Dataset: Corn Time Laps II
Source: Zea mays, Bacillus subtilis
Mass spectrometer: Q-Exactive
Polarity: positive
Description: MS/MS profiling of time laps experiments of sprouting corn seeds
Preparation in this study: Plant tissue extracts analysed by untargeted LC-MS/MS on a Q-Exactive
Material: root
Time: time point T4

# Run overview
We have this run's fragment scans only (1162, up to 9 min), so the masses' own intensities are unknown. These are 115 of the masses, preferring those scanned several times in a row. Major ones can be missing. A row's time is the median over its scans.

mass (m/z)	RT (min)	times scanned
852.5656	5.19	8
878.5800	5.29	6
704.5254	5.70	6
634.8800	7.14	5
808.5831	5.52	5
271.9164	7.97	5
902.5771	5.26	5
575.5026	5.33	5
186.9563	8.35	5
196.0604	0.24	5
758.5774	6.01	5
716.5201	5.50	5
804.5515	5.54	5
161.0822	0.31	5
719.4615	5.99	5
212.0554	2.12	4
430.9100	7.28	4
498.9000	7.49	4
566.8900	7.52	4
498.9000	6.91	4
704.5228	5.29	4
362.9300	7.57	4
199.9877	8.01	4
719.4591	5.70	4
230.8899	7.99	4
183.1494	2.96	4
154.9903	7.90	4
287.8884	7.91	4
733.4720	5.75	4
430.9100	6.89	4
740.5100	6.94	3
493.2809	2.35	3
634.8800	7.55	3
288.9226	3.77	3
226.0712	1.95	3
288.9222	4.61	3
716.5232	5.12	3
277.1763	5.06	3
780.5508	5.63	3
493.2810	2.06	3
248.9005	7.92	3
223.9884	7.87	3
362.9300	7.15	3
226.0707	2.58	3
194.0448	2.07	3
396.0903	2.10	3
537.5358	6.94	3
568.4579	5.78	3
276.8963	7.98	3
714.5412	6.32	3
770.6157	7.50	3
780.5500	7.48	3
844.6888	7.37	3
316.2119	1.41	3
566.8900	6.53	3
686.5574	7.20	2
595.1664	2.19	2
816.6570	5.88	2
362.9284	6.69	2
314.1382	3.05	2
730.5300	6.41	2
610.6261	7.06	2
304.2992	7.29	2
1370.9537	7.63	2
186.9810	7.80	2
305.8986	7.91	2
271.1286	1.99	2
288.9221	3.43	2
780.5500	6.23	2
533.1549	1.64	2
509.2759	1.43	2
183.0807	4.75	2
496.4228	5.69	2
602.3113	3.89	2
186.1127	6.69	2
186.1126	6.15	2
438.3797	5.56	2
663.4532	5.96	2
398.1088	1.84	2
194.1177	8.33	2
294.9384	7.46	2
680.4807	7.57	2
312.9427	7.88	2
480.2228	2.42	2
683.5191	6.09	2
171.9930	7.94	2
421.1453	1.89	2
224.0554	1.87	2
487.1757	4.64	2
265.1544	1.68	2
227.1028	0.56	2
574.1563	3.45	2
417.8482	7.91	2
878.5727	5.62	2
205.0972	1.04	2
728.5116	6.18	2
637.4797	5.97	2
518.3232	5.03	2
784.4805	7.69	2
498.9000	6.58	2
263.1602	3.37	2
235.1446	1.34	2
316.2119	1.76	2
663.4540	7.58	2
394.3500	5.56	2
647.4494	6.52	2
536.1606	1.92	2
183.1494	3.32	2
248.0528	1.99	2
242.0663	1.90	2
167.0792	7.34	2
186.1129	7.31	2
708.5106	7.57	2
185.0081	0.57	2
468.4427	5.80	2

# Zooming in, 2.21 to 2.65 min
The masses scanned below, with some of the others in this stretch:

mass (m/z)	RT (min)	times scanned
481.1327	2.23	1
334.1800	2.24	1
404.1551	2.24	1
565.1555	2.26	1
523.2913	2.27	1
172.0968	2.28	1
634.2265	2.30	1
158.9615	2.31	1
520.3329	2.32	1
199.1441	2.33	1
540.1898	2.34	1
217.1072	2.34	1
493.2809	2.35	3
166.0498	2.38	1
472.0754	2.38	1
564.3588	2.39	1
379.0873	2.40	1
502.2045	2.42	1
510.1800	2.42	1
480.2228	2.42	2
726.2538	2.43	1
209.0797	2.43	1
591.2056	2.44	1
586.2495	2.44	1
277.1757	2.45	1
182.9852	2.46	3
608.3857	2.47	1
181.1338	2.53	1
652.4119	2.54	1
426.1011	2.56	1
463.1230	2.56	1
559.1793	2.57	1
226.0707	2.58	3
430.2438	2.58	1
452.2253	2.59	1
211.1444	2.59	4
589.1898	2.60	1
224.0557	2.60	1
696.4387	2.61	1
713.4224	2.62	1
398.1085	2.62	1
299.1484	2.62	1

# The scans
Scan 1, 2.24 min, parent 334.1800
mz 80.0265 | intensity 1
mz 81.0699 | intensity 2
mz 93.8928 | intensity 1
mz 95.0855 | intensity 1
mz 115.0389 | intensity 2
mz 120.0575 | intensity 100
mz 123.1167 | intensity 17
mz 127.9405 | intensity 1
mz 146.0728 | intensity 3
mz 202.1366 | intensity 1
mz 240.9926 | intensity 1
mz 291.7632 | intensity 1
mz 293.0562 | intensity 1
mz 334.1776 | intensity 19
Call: Ion C16H29ClNO4+, likely [M+H]+ of C16H28ClNO4; structure open. (p = 0.77).
Structure candidates for C16H28ClNO4 [M+H]+, most likely first: CC1(C)CC(OC(=O)CCCC(=O)O)CC(C)(C)N1CCCl (in silico), p=0.14; other, p=0.86
Peak formulas, by exact mass: 334.1776 precursor; 123.1167 C9H15+; 120.0575 C5H11ClN+

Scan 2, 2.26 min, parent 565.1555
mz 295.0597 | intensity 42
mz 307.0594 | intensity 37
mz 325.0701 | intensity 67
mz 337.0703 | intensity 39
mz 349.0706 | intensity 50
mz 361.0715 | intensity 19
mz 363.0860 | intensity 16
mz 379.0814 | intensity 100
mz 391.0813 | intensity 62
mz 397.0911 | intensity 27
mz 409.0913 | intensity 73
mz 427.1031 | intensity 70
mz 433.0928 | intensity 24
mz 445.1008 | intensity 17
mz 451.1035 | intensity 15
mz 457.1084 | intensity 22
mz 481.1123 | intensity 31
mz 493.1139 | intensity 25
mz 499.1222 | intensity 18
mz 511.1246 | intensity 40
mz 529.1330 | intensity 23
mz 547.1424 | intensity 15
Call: Ion formula C26H29O14+; adduct and structure open. (p = 1.00). Likely class: Flavonoids.
Peak formulas, by exact mass: 547.1424 C26H27O13+ (H2O lost); 529.1330 C26H25O12+ (2 H2O lost); 511.1246 C26H23O11+ (3 H2O lost); 499.1222 C25H23O11+; 493.1139 C26H21O10+; 481.1123 C25H21O10+; 451.1035 C24H19O9+; 433.0928 C24H17O8+; 427.1031 C22H19O9+; 397.0911 C21H17O8+; 337.0703 C19H13O6+; 325.0701 C18H13O6+; 307.0594 C18H11O5+; 295.0597 C17H11O5+

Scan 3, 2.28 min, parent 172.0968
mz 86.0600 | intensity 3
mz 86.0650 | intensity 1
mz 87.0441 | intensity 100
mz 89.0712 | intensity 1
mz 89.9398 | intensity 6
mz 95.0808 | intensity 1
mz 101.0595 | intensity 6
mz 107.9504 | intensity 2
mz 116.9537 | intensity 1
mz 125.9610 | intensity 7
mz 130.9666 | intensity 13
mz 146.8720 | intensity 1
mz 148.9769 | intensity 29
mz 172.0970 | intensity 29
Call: Ion formula C8H14NO3+; adduct and structure open. A better scan would help confirm this. (p = 0.97).
Peak formulas, by exact mass: 172.0970 precursor; 101.0595 C5H9O2+ (C3H5NO lost); 87.0441 C4H7O2+ (C4H7NO lost)

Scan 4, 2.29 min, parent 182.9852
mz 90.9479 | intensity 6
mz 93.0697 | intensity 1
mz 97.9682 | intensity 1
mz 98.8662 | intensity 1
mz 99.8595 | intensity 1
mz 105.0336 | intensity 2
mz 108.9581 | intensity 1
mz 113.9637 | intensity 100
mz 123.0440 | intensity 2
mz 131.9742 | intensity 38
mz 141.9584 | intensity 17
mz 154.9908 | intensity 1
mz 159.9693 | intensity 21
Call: Reads as inorganic or metal-containing ion. (p = 0.80)

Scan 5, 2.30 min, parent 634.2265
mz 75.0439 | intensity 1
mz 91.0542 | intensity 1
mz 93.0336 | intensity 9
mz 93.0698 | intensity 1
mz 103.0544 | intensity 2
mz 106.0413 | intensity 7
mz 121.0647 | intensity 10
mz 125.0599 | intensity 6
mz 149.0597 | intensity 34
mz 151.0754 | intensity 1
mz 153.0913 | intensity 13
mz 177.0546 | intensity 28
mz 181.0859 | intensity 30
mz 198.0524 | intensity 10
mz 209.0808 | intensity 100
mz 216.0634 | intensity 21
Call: By mass alone: 125.0599 C7H9O2+, 121.0647 C8H9O+, 93.0336 C6H5O+. Formula candidates: C27H41NO14P+ 0.35; C32H37NNaO11+ 0.13. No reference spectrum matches.

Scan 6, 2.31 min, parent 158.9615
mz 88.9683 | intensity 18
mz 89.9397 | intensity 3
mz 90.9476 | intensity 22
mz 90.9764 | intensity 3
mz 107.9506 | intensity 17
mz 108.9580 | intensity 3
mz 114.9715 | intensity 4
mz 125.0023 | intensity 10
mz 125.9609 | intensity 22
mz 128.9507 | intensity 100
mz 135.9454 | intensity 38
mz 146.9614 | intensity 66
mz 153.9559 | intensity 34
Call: Reads as salt cluster ion. (p = 0.80)

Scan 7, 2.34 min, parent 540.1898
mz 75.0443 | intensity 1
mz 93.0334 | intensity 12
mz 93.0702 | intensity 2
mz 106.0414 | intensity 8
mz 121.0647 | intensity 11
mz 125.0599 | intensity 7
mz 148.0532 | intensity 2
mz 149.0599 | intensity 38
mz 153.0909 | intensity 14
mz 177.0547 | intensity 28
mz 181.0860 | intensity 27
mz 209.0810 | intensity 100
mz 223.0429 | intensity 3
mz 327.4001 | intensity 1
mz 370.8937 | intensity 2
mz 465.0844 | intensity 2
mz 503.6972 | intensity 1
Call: By mass alone: 125.0599 C7H9O2+, 121.0647 C8H9O+, 93.0334 C6H5O+. Formula candidates: C19H35NNaO15+ 0.45; C25H34NO10S+ 0.26; C21H34NO15+ 0.22. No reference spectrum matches.

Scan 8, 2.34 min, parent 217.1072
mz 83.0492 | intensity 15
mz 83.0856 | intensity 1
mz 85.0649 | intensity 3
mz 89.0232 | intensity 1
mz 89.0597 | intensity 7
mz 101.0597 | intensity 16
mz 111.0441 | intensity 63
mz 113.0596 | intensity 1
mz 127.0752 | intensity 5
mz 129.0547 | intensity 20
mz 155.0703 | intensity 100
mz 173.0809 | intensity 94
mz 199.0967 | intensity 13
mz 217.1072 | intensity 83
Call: [M+H]+ of C10H16O5; best candidate, uncertain: Lactone G (AA-DEG), O=C1CCCCC(=O)OCCOCCO1. (p = 0.62).
Structure candidates for C10H16O5 [M+H]+, most likely first: Lactone G (AA-DEG), O=C1CCCCC(=O)OCCOCCO1, p=0.62; other, p=0.38
Peak formulas, by exact mass: 217.1072 precursor; 199.0967 C10H15O4+ (H2O lost); 173.0809 C8H13O4+ (C2H4O lost); 155.0703 C8H11O3+ (C2H6O2 lost); 129.0547 C6H9O3+ (C4H8O2 lost); 127.0752 C7H11O2+ (C3H6O3 lost); 111.0441 C6H7O2+; 101.0597 C5H9O2+; 89.0597 C4H9O2+; 83.0492 C5H7O+

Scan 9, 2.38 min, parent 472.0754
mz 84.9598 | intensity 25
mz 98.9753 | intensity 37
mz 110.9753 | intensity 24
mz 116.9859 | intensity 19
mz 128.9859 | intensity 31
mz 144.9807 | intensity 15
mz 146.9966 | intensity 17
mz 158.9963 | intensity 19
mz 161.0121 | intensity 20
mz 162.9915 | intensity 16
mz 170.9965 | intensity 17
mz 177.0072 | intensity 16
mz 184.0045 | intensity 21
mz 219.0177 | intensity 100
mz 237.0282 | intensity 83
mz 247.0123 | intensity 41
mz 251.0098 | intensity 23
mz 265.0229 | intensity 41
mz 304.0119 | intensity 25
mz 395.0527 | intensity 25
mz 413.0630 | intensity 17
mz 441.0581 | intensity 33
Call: Reads as metal adduct ion. (p = 0.78)

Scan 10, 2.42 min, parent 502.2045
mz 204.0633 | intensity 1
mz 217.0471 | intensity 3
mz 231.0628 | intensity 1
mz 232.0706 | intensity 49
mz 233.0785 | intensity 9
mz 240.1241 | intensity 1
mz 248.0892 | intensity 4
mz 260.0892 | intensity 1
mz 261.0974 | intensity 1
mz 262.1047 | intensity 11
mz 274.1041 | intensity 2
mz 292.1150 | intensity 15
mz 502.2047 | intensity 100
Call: Ion C24H33NNaO9+, likely [M+Na]+ of C24H33NO9; structure open. (p = 0.79).
Structure candidates for C24H33NO9 [M+Na]+, most likely first: COc1cc(C(NCCO)C(CO)Oc2c(OC)cc(C=CCO)cc2OC)cc(OC)c1O (in silico), p=0.20; other, p=0.80
Peak formulas, by exact mass: 502.2047 precursor; 292.1150 C13H19NNaO5+; 262.1047 C12H17NNaO4+; 248.0892 C11H15NNaO4+; 233.0785 C11H14NaO4+; 232.0706 C11H13NaO4+•; 217.0471 C10H10NaO4+

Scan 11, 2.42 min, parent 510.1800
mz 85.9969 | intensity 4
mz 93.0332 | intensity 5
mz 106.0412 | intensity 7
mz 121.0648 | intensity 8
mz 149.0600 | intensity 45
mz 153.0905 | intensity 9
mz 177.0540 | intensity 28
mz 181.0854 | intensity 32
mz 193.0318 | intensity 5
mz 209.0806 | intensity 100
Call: Formula candidates: C18H33NNaO14+ 0.72; C24H32NO9S+ 0.10. If right, neutral C18H33NO14, [M+Na]+. If C18H33NNaO14+: assigned product ions: 209.0806 C11H13O4+, 193.0318 C4H10NaO7+, 181.0854 C10H13O3+, 177.0540 C10H9O3+, 153.0905 C9H13O2+, 149.0600 C9H9O2+, 121.0648 C8H9O+, 93.0332 C6H5O+. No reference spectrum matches.

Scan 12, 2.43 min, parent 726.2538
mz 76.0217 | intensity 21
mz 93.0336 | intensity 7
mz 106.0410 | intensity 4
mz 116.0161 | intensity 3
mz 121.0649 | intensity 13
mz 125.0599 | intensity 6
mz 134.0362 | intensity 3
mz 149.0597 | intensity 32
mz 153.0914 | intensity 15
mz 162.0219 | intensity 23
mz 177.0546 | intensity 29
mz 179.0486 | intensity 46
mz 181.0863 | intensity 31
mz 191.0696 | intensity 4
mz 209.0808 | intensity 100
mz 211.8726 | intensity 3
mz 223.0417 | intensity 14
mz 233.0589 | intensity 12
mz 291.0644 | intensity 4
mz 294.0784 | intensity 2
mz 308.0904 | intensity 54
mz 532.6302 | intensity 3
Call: Tentative composition C32H44N3O14S+. (p = 0.84). Likely class: Carboxylic acids and derivatives.
Structure candidates for C32H43N3O14S [M+H]+, most likely first: COc1cc(C(SCC(NC(=O)CCC(N)C(=O)O)C(=O)NCC(=O)O)C(CO)Oc2c(OC)cc(C=CCO)cc2OC)cc(OC)c1O (in silico), p=0.12; other, p=0.88
Peak formulas, by exact mass: 209.0808 C11H13O4+; 181.0863 C10H13O3+; 177.0546 C10H9O3+; 162.0219 C5H8NO3S+; 153.0914 C9H13O2+; 149.0597 C9H9O2+; 125.0599 C7H9O2+; 121.0649 C8H9O+; 93.0336 C6H5O+; 76.0217 C2H6NS+

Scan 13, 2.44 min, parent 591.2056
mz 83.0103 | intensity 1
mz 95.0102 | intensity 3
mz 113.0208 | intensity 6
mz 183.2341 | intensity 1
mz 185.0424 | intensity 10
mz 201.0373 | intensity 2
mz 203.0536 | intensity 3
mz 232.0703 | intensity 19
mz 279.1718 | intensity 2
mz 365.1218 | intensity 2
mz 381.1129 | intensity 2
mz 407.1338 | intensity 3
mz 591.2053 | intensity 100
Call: Ion C27H36NaO13+, likely [M+Na]+ of C27H36O13; structure open. (p = 0.95).
Structure candidates for C27H36O13 [M+Na]+, most likely first: Guaiacylglycerol beta-sinapyl ether 7-O-glucoside, COc1cc(C(OC2OC(CO)C(O)C(O)C2O)C(CO)Oc2c(OC)cc(C=CCO)cc2OC)ccc1O, p=0.11; COc1cc(C(O)C(COC2OC(CO)C(O)C(O)C2O)Oc2c(OC)cc(C=CCO)cc2OC)ccc1O, p=0.07; Citrusin B, COc1cc(C(O)C(CO)Oc2c(OC)cc(C=CCO)cc2OC)ccc1OC1OC(CO)C(O)C(O)C1O, p=0.06; other, p=0.76
Peak formulas, by exact mass: 591.2053 precursor; 407.1338 C20H23O9+; 279.1718 C18H24NaO+; 232.0703 C11H13NaO4+•; 203.0536 C6H12NaO6+; 201.0373 C6H10NaO6+; 185.0424 C6H10NaO5+; 113.0208 C3H6NaO3+; 95.0102 C3H4NaO2+; 83.0103 C2H4NaO2+

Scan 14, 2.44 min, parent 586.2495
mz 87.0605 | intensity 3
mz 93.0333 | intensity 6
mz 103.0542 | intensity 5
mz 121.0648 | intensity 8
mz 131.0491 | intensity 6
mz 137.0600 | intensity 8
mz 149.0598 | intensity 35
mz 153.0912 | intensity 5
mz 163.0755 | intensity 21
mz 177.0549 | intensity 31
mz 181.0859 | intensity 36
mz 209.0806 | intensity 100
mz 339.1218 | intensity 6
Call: Elutes with scan 13, and together they fit one molecule, C27H36O13, as [M+Na]+ there and [M+NH4]+ here. Tentatively Citrusin B, COc1cc(C(O)C(CO)Oc2c(OC)cc(C=CCO)cc2OC)ccc1OC1OC(CO)C(O)C(O)C1O or a related isomer (C27H36O13, [M+NH4]+). (p = 0.52).
Structure candidates for C27H36O13 [M+NH4]+, most likely first: Citrusin B, COc1cc(C(O)C(CO)Oc2c(OC)cc(C=CCO)cc2OC)ccc1OC1OC(CO)C(O)C(O)C1O, p=0.30; Guaiacylglycerol beta-sinapyl ether 7-O-glucoside, COc1cc(C(OC2OC(CO)C(O)C(O)C2O)C(CO)Oc2c(OC)cc(C=CCO)cc2OC)ccc1O, p=0.11; COc1cc(C(O)C(CO)Oc2c(OC)cc(C=CCOC3OC(CO)C(O)C(O)C3O)cc2OC)ccc1O, p=0.03; other, p=0.56
Peak formulas, by exact mass: 209.0806 C11H13O4+; 181.0859 C10H13O3+; 177.0549 C10H9O3+; 163.0755 C10H11O2+; 153.0912 C9H13O2+; 149.0598 C9H9O2+; 137.0600 C8H9O2+; 131.0491 C9H7O+; 121.0648 C8H9O+; 103.0542 C8H7+; 93.0333 C6H5O+

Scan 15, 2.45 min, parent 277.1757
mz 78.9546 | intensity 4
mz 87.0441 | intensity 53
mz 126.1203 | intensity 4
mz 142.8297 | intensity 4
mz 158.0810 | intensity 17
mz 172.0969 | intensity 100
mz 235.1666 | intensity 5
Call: Tentative composition C12H25N2O5+. (p = 0.90).
Peak formulas, by exact mass: 172.0969 C8H14NO3+; 158.0810 C7H12NO3+; 87.0441 C4H7O2+

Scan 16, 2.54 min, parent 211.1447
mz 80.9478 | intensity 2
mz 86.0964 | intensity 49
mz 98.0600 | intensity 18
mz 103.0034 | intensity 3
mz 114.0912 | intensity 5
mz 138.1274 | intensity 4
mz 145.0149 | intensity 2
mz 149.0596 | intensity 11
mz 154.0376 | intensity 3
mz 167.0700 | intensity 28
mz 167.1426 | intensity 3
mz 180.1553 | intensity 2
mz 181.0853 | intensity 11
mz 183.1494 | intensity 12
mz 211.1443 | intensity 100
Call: Tentatively Cyclo(proline-leucine), CC(C)CC1NC(=O)C2CCCN2C1=O or a related isomer (C11H18N2O2, [M+H]+). (p = 0.66).
Structure candidates for C11H18N2O2 [M+H]+, most likely first: Cyclo(proline-leucine), CC(C)CC1NC(=O)C2CCCN2C1=O, p=0.37; other, p=0.63
Peak formulas, by exact mass: 211.1443 precursor; 183.1494 C10H19N2O+ (CO lost); 138.1274 C9H16N+ (C2H3NO2 lost); 114.0912 C6H12NO+ (C5H7NO lost); 98.0600 C5H8NO+; 86.0964 C5H12N+

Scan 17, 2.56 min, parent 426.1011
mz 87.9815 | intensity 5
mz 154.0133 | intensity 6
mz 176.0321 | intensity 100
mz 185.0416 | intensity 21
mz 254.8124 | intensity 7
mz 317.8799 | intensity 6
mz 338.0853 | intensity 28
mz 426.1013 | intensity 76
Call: Ion C16H21NNaO11+, likely [M+Na]+ of C16H21NO11; structure open. (p = 0.80).
Peak formulas, by exact mass: 426.1013 precursor; 185.0416 C6H10NaO5+; 176.0321 C7H7NNaO3+; 154.0133 C6H4NO4+

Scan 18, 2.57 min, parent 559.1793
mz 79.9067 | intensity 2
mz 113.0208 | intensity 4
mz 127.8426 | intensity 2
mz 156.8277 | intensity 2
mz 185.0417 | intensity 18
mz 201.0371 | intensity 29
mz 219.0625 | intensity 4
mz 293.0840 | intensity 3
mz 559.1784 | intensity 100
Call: Tentative composition C26H32NaO12+. (p = 0.73).
Structure candidates for C26H32O12 [M+Na]+, most likely first: 1-Hydroxypinoresinol 1-O-glucoside, COc1cc(C2OCC3(OC4OC(CO)C(O)C(O)C4O)C(c4ccc(O)c(OC)c4)OCC23)ccc1O, p=0.08; COc1cc(C(=O)C(CO)Oc2ccc(C=CCOC3OC(CO)C(O)C(O)C3O)cc2OC)ccc1O (in silico), p=0.08; other, p=0.84
Peak formulas, by exact mass: 559.1784 precursor; 293.0840 C9H18NaO9+; 219.0625 C10H12NaO4+; 201.0371 C6H10NaO6+; 185.0417 C6H10NaO5+; 113.0208 C3H6NaO3+

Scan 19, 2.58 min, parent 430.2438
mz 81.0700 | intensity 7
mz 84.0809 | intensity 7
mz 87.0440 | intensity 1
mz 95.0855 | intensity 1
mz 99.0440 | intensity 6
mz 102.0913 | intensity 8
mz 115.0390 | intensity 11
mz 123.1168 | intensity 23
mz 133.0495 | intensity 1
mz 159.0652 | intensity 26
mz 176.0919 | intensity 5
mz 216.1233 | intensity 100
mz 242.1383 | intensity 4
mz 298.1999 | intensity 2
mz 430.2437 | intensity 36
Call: [M+H]+ of C21H35NO8, probably COC(=O)CCC(=O)OCCN1C(C)(C)CC(OC(=O)CCC(=O)OC)CC1(C)C. (p = 0.78).
Structure candidates for C21H35NO8 [M+H]+, most likely first: COC(=O)CCC(=O)OCCN1C(C)(C)CC(OC(=O)CCC(=O)OC)CC1(C)C, p=0.78; other, p=0.22
Peak formulas, by exact mass: 430.2437 precursor; 242.1383 C12H20NO4+; 216.1233 C10H18NO4+; 176.0919 C7H14NO4+; 159.0652 C7H11O4+ (*CCOC(=O)CCC(=O)OC); 123.1168 C9H15+; 115.0390 C5H7O3+ (*C(=O)CCC(=O)OC); 102.0913 C5H12NO+; 99.0440 C5H7O2+; 84.0809 C5H10N+ tetrahydropyridinium (piperidine type); 81.0700 C6H9+

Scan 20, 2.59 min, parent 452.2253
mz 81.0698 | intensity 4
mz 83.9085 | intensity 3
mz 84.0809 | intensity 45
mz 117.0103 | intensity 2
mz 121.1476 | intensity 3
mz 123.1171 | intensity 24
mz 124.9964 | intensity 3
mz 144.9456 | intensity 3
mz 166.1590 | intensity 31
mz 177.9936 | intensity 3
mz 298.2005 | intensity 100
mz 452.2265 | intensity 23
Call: Appears at about the same time as scan 19, and the two masses fit one molecule, C21H35NO8, as [M+H]+ there and [M+Na]+ here. [M+Na]+ of C21H35NO8; best candidate, uncertain: COC(=O)CCC(=O)OCCN1C(C)(C)CC(OC(=O)CCC(=O)OC)CC1(C)C. (p = 0.51).
Structure candidates for C21H35NO8 [M+Na]+, most likely first: COC(=O)CCC(=O)OCCN1C(C)(C)CC(OC(=O)CCC(=O)OC)CC1(C)C, p=0.51; other, p=0.49
Peak formulas, by exact mass: 452.2265 precursor; 298.2005 C16H28NO4+; 166.1590 C11H20N+; 123.1171 C9H15+; 84.0809 C5H10N+

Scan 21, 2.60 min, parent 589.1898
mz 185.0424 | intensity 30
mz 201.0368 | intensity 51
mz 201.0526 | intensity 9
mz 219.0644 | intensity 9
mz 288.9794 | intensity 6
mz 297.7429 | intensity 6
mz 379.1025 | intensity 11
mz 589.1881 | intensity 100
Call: Tentative composition C27H34NaO13+. A better scan would help confirm this. (p = 0.77).
Peak formulas, by exact mass: 589.1881 precursor; 379.1025 C18H19O9+; 288.9794 C7H6NaO11+; 219.0644 C12H11O4+; 201.0526 C10H10NaO3+; 201.0368 C6H10NaO6+; 185.0424 C6H10NaO5+

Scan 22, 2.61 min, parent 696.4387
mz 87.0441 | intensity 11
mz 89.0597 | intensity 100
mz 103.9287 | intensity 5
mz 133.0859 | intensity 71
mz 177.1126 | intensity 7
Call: [M+NH4]+ of C30H62O16, probably HO-PEG15-OH, OCCOCCOCCOCCOCCOCCOCCOCCOCCOCCOCCOCCOCCOCCOCCO. (p = 0.89).
Structure candidates for C30H62O16 [M+NH4]+, most likely first: HO-PEG15-OH, OCCOCCOCCOCCOCCOCCOCCOCCOCCOCCOCCOCCOCCOCCOCCO, p=0.89; other, p=0.11
Peak formulas, by exact mass: 177.1126 C8H17O4+ (*CCOCCOCCOCCO); 133.0859 C6H13O3+ (*CCOCCOCCO); 89.0597 C4H9O2+ (*CCOCCO); 87.0441 C4H7O2+

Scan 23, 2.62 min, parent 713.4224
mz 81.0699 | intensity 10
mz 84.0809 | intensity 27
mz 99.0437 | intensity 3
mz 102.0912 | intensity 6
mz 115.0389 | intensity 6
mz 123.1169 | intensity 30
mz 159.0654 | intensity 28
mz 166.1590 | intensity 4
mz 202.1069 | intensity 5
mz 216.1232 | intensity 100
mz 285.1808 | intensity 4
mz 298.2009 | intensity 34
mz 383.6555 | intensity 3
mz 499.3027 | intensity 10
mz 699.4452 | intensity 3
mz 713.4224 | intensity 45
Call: Tentative composition C36H61N2O12+. (p = 0.67).
Peak formulas, by exact mass: 713.4224 precursor; 499.3027 C25H43N2O8+; 298.2009 C16H28NO4+; 216.1232 C10H18NO4+; 202.1069 C9H16NO4+; 166.1590 C11H20N+; 159.0654 C7H11O4+; 123.1169 C9H15+; 115.0389 C5H7O3+; 102.0912 C5H12NO+; 84.0809 C5H10N+; 81.0699 C6H9+

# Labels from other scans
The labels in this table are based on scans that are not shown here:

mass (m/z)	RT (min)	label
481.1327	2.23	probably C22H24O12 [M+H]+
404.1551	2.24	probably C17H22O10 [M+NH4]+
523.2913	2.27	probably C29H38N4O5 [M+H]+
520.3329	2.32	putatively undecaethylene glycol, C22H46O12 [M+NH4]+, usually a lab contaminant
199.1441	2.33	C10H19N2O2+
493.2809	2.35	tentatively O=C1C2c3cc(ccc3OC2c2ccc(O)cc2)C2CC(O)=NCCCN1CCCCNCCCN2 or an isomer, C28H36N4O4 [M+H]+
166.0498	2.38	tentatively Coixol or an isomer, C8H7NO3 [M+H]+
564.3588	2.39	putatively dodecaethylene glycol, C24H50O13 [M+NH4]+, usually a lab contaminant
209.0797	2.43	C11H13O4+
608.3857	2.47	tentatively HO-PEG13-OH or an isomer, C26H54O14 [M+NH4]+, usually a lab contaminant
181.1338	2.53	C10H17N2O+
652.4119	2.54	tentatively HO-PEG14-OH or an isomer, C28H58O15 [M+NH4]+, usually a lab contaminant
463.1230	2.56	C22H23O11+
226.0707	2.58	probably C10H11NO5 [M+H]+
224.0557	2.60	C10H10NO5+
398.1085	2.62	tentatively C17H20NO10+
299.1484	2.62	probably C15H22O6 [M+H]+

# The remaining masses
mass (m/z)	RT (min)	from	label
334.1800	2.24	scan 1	probably C16H28ClNO4 [M+H]+
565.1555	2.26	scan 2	C26H29O14+
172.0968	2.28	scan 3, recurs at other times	probably C8H14NO3+ (perhaps background, or a peak's tail)
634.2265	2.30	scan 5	unknown
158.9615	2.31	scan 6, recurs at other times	probably a salt cluster ion (perhaps background, or a peak's tail)
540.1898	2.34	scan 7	unknown
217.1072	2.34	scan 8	tentatively Lactone G (AA-DEG), C10H16O5 [M+H]+, usually a lab contaminant
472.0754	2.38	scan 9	probably a metal adduct ion
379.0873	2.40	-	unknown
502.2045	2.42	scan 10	probably C24H33NO9 [M+Na]+
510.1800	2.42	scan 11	unknown
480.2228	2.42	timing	probably [M+H]+ of the molecule that gives 502.2045 (C24H33NO9)
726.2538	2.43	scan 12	tentatively C32H44N3O14S+
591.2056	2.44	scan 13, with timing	probably [M+Na]+ of the molecule that gives 586.2495 (tentatively Citrusin B or an isomer)
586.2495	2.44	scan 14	tentatively Citrusin B or an isomer, C27H36O13 [M+NH4]+
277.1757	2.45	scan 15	tentatively C12H25N2O5+
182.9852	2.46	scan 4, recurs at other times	probably an inorganic or metal-containing ion (perhaps background, or a peak's tail)
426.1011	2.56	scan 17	probably C16H21NO11 [M+Na]+
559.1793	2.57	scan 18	tentatively C26H32NaO12+
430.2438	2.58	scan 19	likely COC(=O)CCC(=O)OCCN1C(C)(C)CC(OC(=O)CCC(=O)OC)CC1(C)C, C21H35NO8 [M+H]+, usually a lab contaminant
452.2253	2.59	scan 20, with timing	probably [M+Na]+ of the molecule that gives 430.2438 (C21H35NO8), usually a lab contaminant
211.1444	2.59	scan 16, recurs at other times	tentatively Cyclo(proline-leucine) or an isomer, C11H18N2O2 [M+H]+ (perhaps background, or a peak's tail)
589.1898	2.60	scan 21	tentatively C27H34NaO13+
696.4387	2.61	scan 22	likely HO-PEG15-OH, C30H62O16 [M+NH4]+, usually a lab contaminant
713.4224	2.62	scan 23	tentatively C36H61N2O12+

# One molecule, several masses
- At 2.42 min, 2 masses probably come from one molecule, C24H33NO9: 502.2045 [M+Na]+ and 480.2228 [M+H]+.
- At 2.44 min, 2 masses probably come from one molecule, tentatively Citrusin B or an isomer (C27H36O13): 586.2495 [M+NH4]+ and 591.2056 [M+Na]+.
- At 2.58 min, 2 masses probably come from one molecule, likely COC(=O)CCC(=O)OCCN1C(C)(C)CC(OC(=O)CCC(=O)OC)CC1(C)C (C21H35NO8), usually a lab contaminant: 430.2438 [M+H]+ and 452.2253 [M+Na]+.